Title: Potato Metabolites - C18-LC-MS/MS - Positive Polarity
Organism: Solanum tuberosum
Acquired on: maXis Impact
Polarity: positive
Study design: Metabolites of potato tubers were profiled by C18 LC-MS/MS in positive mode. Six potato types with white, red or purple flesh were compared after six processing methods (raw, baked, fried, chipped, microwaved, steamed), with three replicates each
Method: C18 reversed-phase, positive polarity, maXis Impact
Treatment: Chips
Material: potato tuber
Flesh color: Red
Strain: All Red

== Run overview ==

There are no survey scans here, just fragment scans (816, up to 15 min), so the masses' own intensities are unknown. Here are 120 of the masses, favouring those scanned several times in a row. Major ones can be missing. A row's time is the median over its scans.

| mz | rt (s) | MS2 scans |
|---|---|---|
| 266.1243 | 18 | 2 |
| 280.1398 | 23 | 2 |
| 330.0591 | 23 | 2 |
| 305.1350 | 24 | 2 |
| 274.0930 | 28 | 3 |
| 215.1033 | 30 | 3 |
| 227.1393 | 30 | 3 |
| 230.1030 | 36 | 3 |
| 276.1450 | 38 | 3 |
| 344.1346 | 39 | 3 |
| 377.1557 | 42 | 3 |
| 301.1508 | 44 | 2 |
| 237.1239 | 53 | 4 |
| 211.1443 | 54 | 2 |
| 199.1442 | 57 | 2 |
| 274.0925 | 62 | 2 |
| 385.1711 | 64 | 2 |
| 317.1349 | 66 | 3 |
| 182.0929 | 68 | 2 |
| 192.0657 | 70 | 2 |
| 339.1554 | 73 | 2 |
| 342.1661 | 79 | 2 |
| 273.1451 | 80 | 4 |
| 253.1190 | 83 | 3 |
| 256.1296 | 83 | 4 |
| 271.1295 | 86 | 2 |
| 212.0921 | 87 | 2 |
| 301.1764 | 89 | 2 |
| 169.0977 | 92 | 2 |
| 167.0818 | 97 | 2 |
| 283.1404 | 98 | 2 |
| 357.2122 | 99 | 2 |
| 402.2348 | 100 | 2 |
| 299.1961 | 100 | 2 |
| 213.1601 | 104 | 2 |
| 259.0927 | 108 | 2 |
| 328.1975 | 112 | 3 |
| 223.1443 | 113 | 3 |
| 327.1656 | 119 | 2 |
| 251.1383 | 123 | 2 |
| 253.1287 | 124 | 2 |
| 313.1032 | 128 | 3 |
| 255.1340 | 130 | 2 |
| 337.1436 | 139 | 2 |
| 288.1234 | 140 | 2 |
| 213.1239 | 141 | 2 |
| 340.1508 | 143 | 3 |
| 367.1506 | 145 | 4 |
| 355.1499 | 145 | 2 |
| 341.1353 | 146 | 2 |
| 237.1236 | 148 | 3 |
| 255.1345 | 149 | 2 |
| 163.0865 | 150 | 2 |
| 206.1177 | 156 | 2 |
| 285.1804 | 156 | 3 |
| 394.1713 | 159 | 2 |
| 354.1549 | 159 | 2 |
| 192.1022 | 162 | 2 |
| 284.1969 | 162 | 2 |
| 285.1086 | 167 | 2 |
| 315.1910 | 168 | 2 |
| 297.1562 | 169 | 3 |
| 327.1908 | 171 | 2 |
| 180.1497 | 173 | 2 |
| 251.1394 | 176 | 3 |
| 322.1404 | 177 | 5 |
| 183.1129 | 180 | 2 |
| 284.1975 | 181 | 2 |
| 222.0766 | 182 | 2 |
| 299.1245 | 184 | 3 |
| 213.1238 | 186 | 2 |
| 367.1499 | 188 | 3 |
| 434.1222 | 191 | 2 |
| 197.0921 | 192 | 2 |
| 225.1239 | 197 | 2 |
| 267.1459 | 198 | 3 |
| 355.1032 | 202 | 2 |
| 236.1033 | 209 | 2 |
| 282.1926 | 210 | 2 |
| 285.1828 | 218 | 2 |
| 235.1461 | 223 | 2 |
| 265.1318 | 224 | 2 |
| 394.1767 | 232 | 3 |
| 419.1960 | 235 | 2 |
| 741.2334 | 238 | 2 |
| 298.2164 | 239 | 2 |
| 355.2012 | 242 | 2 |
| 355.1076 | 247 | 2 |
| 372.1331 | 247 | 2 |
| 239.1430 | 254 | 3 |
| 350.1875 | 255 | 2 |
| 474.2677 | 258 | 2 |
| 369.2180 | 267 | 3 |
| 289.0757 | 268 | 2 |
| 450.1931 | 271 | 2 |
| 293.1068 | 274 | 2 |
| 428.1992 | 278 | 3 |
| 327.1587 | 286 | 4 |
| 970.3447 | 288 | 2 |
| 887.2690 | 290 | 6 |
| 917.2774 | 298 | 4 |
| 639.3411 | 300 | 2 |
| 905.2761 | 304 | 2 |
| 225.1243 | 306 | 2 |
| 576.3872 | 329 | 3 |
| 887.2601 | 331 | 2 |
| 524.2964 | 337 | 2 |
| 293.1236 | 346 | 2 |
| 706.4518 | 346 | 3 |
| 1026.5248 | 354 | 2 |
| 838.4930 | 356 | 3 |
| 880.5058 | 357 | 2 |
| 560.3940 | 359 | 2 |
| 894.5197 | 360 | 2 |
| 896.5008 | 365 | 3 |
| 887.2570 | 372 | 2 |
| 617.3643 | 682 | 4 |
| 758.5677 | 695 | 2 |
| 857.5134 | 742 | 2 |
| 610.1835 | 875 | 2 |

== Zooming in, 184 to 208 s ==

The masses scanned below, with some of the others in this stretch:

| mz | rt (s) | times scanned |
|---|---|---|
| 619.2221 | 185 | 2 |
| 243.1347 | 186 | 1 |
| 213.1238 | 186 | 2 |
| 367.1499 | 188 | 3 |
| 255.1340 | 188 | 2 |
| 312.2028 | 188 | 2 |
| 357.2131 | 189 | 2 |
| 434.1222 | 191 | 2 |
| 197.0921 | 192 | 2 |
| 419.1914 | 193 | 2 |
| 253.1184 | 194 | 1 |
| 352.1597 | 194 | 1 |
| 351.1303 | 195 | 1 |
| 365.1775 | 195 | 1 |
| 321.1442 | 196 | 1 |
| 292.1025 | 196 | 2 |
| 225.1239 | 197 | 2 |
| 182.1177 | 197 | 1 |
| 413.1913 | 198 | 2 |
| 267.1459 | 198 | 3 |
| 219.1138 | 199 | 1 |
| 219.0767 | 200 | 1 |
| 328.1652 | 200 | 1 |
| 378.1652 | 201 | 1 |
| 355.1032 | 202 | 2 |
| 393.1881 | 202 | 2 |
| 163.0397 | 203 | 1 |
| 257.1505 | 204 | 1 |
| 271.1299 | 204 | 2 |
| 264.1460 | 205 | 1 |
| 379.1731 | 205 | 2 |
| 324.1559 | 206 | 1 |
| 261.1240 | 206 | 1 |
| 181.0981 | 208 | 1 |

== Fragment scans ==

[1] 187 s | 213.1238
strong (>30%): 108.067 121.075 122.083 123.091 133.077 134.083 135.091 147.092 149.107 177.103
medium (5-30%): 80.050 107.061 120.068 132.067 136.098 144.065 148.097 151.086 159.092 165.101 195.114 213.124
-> Ion C10H17N2O3+, likely [M+H]+ of C10H16N2O3; structure open. Class: Diazines.
Possible structures for C10H16N2O3 [M+H]+ (probability):
4-(5,6-dimethylpyrazin-2-yl)butane-1,2,3-triol, Cc1ncc(CC(O)C(O)CO)nc1C (12%)
Cc1cnc(C)c(CC(O)C(O)CO)n1 (in silico) (6%)
Cc1cnc(CC(O)C(O)CO)c(C)n1 (in silico) (3%)
something else (79%)
Peak assignments:
213.124 = precursor
195.114 = C10H15N2O2+ (loss of H2O)
177.103 = C10H13N2O+ (loss of 2 H2O)
165.101 = C9H13N2O+ (loss of CH4O2)
159.092 = C10H11N2+ (loss of 3 H2O)
151.086 = C8H11N2O+ (loss of C2H6O2)
149.107 = C9H13N2+ (loss of CH2O2 + H2O)
147.092 = C9H11N2+
144.065 = C6H10NO3+ (loss of C4H7N)
136.098 = C5H14NO3+ (loss of C5H3N)
135.091 = C8H11N2+ (loss of C2H6O3)
134.083 = C8H10N2+•
133.077 = C8H9N2+
132.067 = C8H8N2+•
123.091 = C7H11N2+ (loss of C3H6O3)
122.083 = C7H10N2+•
121.075 = C7H9N2+ (loss of C3H8O3)
120.068 = C7H8N2+•
108.067 = C6H8N2+•
107.061 = C6H7N2+
80.050 = C5H6N+

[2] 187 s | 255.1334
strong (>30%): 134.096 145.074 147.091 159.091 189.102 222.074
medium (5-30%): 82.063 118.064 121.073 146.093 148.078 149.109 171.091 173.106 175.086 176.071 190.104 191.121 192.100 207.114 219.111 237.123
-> Best ion formula, uncertain: C12H19N2O4+. This spectrum alone may not be enough to confirm it.
Peak assignments:
237.123 = C12H17N2O3+ (loss of H2O)
207.114 = C11H15N2O2+ (loss of CH4O2)
192.100 = C11H14NO2+ (loss of CH5NO2)
189.102 = C11H13N2O+
176.071 = C10H10NO2+
175.086 = C10H11N2O+
171.091 = C11H11N2+
159.091 = C10H11N2+
147.091 = C9H11N2+
134.096 = C9H12N+
118.064 = C8H8N+

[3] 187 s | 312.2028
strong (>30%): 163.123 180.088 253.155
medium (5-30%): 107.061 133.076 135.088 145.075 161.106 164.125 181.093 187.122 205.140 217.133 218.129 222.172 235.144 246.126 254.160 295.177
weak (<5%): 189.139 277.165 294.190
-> C14H26N5O3+ fits the precursor's mass; [M+H]+ of C14H25N5O3. Structure not assigned.
Peak assignments:
295.177 = C14H23N4O3+ (loss of NH3)
277.165 = C14H21N4O2+ (loss of H2O + NH3)
253.155 = C13H21N2O3+ (loss of CH5N3)
235.144 = C13H19N2O2+ (loss of CH7N3O)
222.172 = C11H20N5+ (loss of C3H6O3)
218.129 = C12H16N3O+
217.133 = C13H17N2O+
189.139 = C12H17N2+
187.122 = C12H15N2+
180.088 = C7H10N5O+
163.123 = C10H15N2+
161.106 = C10H13N2+
145.075 = C9H9N2+
133.076 = C8H9N2+
107.061 = C6H7N2+

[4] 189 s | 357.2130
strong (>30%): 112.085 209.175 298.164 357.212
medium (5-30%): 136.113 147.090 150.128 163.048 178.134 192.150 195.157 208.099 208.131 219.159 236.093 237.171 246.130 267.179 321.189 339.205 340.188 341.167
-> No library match. No confident formula. Mass differences fit NH3 to 340.188. Fragments with one fitting formula: 150.128 C10H16N+, 136.113 C9H14N+.

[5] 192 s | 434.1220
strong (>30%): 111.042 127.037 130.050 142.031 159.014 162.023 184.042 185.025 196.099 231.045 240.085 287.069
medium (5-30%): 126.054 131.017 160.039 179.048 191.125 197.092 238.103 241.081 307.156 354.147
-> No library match. Ranked ion formulas (unconfirmed): C16H24N3O9S+ 0.14. Mass differences fit C8H13NO5 to 231.045. Fragments with one fitting formula: 130.050 C5H8NO3+.

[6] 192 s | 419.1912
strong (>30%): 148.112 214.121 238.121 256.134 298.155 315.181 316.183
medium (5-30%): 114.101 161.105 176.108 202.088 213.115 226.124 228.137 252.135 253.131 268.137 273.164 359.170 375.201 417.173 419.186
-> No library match. Ranked ion formulas (unconfirmed): C21H25F2N4O3+ 0.74. If right, neutral C21H24F2N4O3, [M+H]+. If C21H25F2N4O3+: assigned ions: 375.201 C20H25F2N4O+, 359.170 C19H21F2N4O+, 253.131 C11H17N4O3+, 252.135 C12H18N3O3+, 238.121 C16H16NO+, 202.088 C9H13FNO3+. Mass differences fit CO2 to 375.201, C2H4O2 to 359.170.

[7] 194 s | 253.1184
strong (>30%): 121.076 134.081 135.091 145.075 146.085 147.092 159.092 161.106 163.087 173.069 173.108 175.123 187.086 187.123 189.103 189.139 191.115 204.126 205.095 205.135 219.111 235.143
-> Best ion formula, uncertain: C12H17N2O4+.
Peak assignments:
189.103 = C11H13N2O+ (loss of CH2O2 + H2O)
187.086 = C11H11N2O+
175.123 = C11H15N2+ (loss of CH2O4)
173.108 = C11H13N2+ (loss of CH4O4)
163.087 = C9H11N2O+ (loss of C3H6O3)
161.106 = C10H13N2+ (loss of C2H4O4)
159.092 = C10H11N2+ (loss of C2H6O4)
147.092 = C9H11N2+
146.085 = C9H10N2+•
145.075 = C9H9N2+
135.091 = C8H11N2+
134.081 = C5H12NO3+
121.076 = C7H9N2+

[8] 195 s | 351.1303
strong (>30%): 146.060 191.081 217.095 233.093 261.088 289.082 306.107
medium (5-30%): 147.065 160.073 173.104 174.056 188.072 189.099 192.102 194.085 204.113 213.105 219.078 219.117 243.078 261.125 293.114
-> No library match. Ranked ion formulas (unconfirmed): C15H19N4O6+ 0.26. Mass differences fit CH3NO to 306.107.

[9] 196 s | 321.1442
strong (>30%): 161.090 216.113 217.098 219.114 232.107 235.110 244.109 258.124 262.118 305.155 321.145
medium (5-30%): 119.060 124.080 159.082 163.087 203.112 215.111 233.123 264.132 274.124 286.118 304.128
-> Best ion formula, uncertain: C16H21N2O5+. A better scan would help confirm this.

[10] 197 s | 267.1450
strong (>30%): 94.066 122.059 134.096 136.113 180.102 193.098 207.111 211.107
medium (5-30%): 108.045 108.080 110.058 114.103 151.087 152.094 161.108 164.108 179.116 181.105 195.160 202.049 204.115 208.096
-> Best ion formula, uncertain: C12H19N4O3+. A better scan would help confirm this.
Peak assignments:
211.107 = C10H15N2O3+ (loss of C2H4N2)
208.096 = C11H14NO3+ (loss of CH5N3)
195.160 = C10H19N4+ (loss of C2O3)
193.098 = C10H13N2O2+ (loss of C2H6N2O)
180.102 = C10H14NO2+ (loss of C2H5N3O)
164.108 = C10H14NO+
161.108 = C10H13N2+
152.094 = C8H12N2O+•
151.087 = C8H11N2O+
136.113 = C9H14N+
134.096 = C9H12N+
122.059 = C7H8NO+
114.103 = C5H12N3+
110.058 = C4H6N4+•
108.080 = C7H10N+
108.045 = C6H6NO+
94.066 = C6H8N+

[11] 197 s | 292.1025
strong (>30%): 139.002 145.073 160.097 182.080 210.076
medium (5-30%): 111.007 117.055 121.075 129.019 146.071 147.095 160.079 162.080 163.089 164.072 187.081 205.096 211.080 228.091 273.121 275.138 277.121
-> Best ion formula, uncertain: C11H18NO8+.

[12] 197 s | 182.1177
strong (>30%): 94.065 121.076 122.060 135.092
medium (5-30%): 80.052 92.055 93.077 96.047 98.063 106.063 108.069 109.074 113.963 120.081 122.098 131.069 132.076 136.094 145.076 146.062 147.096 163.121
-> Ion C10H16NO2+, likely [M+H]+ of C10H15NO2; structure open. Some main peaks are unassigned, so the spectrum may be mixed.

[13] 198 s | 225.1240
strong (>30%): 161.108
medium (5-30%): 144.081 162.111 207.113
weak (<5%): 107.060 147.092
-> Ion C11H17N2O3+, likely [M+H]+ of C11H16N2O3; structure open.
Peak assignments:
207.113 = C11H15N2O2+ (loss of H2O)
161.108 = C10H13N2+ (loss of CH2O2 + H2O)
147.092 = C9H11N2+ (loss of C2H6O3)
144.081 = C10H10N+
107.060 = C6H7N2+

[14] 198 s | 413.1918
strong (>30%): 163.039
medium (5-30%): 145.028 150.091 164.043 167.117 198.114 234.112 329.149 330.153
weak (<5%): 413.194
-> Ion C19H29N2O8+, likely [M+H]+ of C19H28N2O8; structure open. Class: Cinnamic acids and derivatives.
Possible structures for C19H28N2O8 [M+H]+ (probability):
O=C(C=Cc1ccc(O)c(O)c1)NCCCCNCC(=O)C(O)C(O)C(O)CO (in silico) (18%)
something else (82%)
Peak assignments:
413.194 = precursor
329.149 = C18H21N2O4+
234.112 = C13H16NO3+
198.114 = C10H16NO3+
167.117 = C9H15N2O+
163.039 = C9H7O3+
150.091 = C9H12NO+
145.028 = C9H5O2+

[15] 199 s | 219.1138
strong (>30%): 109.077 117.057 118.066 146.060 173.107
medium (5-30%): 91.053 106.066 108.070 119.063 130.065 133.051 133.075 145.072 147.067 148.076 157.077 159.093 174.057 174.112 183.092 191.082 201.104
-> Ion C12H15N2O2+, likely [M+H]+ of C12H14N2O2; structure open.
Peak assignments:
191.082 = C10H11N2O2+ (loss of C2H4)
183.092 = C12H11N2+ (loss of 2 H2O)
173.107 = C11H13N2+ (loss of CH2O2)
159.093 = C10H11N2+ (loss of C2H4O2)
157.077 = C10H9N2+ (loss of C2H6O2)
148.076 = C9H10NO+ (loss of C3H5NO)
147.067 = C9H9NO+•
146.060 = C9H8NO+ (loss of C3H7NO)
133.075 = C8H9N2+ (loss of C4H6O2)
130.065 = C9H8N+ (loss of C3H7NO2)
118.066 = C8H8N+
117.057 = C8H7N+•
109.077 = C6H9N2+
91.053 = C7H7+

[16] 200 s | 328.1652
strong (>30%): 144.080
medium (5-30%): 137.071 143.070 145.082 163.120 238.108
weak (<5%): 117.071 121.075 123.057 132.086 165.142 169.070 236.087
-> Best ion formula, uncertain: C18H22N3O3+.
Possible structures for C18H21N3O3 [M+H]+ (probability):
COCCCNc1c(NCCc2c[nH]c3ccccc23)c(=O)c1=O (10%)
something else (90%)
Peak assignments:
144.080 = C10H10N+
143.070 = C7H11O3+
137.071 = C7H9N2O+
117.071 = C9H9+

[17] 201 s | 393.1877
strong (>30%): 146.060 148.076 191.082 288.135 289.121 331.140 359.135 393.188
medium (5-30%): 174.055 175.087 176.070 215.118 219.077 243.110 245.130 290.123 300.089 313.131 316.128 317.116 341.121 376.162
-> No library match. No confident formula. Mass differences fit NH3 to 376.162.

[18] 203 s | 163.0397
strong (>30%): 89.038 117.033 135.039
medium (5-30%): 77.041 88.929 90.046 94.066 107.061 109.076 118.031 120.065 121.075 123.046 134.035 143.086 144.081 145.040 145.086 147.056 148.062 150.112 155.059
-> Composition C9H7O3+; not identified further. Some main peaks are unassigned, so the spectrum may be mixed.

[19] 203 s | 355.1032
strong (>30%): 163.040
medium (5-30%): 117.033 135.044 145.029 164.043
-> C16H18O9, seen as [M+H]+. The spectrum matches Chlorogenic Acid, O=C(C=Cc1ccc(O)c(O)c1)OC1CC(O)(C(=O)O)CC(O)C1O (MSI level 2). Ambiguous: Cryptochlorogenic acid (O=C(C=Cc1ccc(O)c(O)c1)OC1C(O)CC(O)(C(=O)O)CC1O) fits too.
Peak assignments:
163.040 = C9H7O3+
145.029 = C9H5O2+
135.044 = C8H7O2+
117.033 = C8H5O+

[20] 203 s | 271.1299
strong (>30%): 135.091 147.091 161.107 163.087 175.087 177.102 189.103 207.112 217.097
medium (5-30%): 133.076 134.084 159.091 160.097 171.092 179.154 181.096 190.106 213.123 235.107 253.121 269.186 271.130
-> Ion C12H19N2O5+, likely [M+H]+ of C12H18N2O5; structure open.
Peak assignments:
271.130 = precursor
235.107 = C12H15N2O3+ (loss of 2 H2O)
217.097 = C12H13N2O2+ (loss of 3 H2O)
213.123 = C10H17N2O3+ (loss of C2H2O2)
207.112 = C11H15N2O2+ (loss of CH2O2 + H2O)
189.103 = C11H13N2O+
181.096 = C9H13N2O2+ (loss of C3H6O3)
177.102 = C10H13N2O+ (loss of C2H6O4)
175.087 = C10H11N2O+
171.092 = C11H11N2+
163.087 = C9H11N2O+
161.107 = C10H13N2+
160.097 = C7H14NO3+
159.091 = C10H11N2+
147.091 = C9H11N2+
135.091 = C8H11N2+
134.084 = C8H10N2+•
133.076 = C8H9N2+

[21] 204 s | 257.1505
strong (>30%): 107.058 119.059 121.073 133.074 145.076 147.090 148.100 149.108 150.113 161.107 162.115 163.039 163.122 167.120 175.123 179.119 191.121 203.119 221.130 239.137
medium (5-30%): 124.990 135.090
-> Best ion formula, uncertain: C12H21N2O4+. This ion alone may not settle the call.
Peak assignments:
239.137 = C12H19N2O3+ (loss of H2O)
221.130 = C12H17N2O2+ (loss of 2 H2O)
203.119 = C12H15N2O+ (loss of 3 H2O)
179.119 = C10H15N2O+ (loss of C2H6O3)
175.123 = C11H15N2+
162.115 = C10H14N2+•
161.107 = C10H13N2+
149.108 = C9H13N2+
148.100 = C9H12N2+•
145.076 = C9H9N2+
119.059 = C7H7N2+

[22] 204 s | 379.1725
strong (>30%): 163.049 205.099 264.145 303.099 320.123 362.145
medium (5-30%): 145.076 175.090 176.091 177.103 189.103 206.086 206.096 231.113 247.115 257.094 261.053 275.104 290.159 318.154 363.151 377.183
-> Ion C16H23N6O5+, likely [M+H]+ of C16H22N6O5; structure open.
Peak assignments:
362.145 = C16H20N5O5+ (loss of NH3)
320.123 = C15H18N3O5+ (loss of CH5N3)
318.154 = C15H20N5O3+ (loss of CH3NO2)
290.159 = C14H20N5O2+ (loss of C2H3NO3)
264.145 = C12H18N5O2+
257.094 = C14H13N2O3+
247.115 = C7H15N6O4+
231.113 = C13H15N2O2+
205.099 = C11H13N2O2+
189.103 = C11H13N2O+
177.103 = C10H13N2O+
163.049 = C8H7N2O2+
145.076 = C9H9N2+

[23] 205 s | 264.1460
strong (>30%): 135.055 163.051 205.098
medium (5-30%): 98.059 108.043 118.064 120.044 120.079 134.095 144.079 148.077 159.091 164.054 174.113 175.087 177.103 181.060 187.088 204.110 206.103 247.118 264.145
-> Best ion formula, uncertain: C12H18N5O2+.
Peak assignments:
264.145 = precursor
247.118 = C12H15N4O2+ (loss of NH3)
205.098 = C11H13N2O2+ (loss of CH5N3)
181.060 = C6H7N5O2+•
177.103 = C10H13N2O+ (loss of C2H5N3O)
175.087 = C10H11N2O+ (loss of C2H7N3O)
163.051 = C8H7N2O2+
159.091 = C10H11N2+
148.077 = C9H10NO+
135.055 = C7H7N2O+
120.044 = C7H6NO+
108.043 = C4H4N4+•

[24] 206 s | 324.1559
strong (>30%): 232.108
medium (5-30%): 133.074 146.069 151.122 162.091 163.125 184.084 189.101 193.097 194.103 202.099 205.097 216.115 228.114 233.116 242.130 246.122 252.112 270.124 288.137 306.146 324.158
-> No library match. Ranked ion formulas (unconfirmed): C15H22N3O5+ 0.77. If right, neutral C15H21N3O5, [M+H]+. If C15H22N3O5+: assigned ions: 306.146 C15H20N3O4+, 270.124 C15H16N3O2+, 252.112 C15H14N3O+, 246.122 C13H16N3O2+, 242.130 C14H16N3O+, 233.116 C14H17O3+, 232.108 C12H14N3O2+, 228.114 C13H14N3O+, 205.097 C11H13N2O2+, 193.097 C10H13N2O2+, 189.101 C11H13N2O+, 162.091 C10H12NO+, 151.122 C9H15N2+. Mass differences fit H2O to 306.146, 3 H2O to 270.124.

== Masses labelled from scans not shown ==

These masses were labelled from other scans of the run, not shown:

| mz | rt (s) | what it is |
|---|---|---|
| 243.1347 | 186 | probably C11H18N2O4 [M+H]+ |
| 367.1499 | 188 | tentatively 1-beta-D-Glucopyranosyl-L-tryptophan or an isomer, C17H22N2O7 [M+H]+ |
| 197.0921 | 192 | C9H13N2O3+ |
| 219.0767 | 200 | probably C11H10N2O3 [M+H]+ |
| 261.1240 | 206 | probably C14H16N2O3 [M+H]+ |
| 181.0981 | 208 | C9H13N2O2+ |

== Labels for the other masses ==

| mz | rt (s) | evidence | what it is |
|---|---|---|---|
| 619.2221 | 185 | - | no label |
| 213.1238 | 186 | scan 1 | probably C10H16N2O3 [M+H]+ |
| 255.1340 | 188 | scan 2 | tentatively C12H19N2O4+ |
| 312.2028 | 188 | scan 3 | probably C14H25N5O3 [M+H]+ |
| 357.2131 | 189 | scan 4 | no label |
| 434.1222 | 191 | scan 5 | no label |
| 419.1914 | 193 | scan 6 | no label |
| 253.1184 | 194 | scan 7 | tentatively C12H17N2O4+ |
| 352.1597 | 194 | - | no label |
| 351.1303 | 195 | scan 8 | no label |
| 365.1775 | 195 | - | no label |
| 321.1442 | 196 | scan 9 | tentatively C16H21N2O5+ |
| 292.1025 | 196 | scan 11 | tentatively C11H18NO8+ |
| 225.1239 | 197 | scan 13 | probably C11H16N2O3 [M+H]+ |
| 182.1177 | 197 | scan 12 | probably C10H15NO2 [M+H]+ (the spectrum may be mixed) |
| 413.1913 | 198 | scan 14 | probably C19H28N2O8 [M+H]+ |
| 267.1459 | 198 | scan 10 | tentatively C12H19N4O3+ |
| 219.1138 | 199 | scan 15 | probably C12H14N2O2 [M+H]+ |
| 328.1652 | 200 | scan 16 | tentatively C18H22N3O3+ |
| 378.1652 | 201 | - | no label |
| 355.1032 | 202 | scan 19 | putatively Chlorogenic Acid or an isomer, C16H18O9 [M+H]+ |
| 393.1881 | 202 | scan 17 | no label |
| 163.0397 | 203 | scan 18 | probably C9H7O3+ (the spectrum may be mixed) |
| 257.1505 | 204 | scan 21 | tentatively C12H21N2O4+ |
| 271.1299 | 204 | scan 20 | probably C12H18N2O5 [M+H]+ |
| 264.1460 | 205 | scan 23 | tentatively C12H18N5O2+ |
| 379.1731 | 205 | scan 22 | probably C16H22N6O5 [M+H]+ |
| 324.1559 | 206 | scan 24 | no label |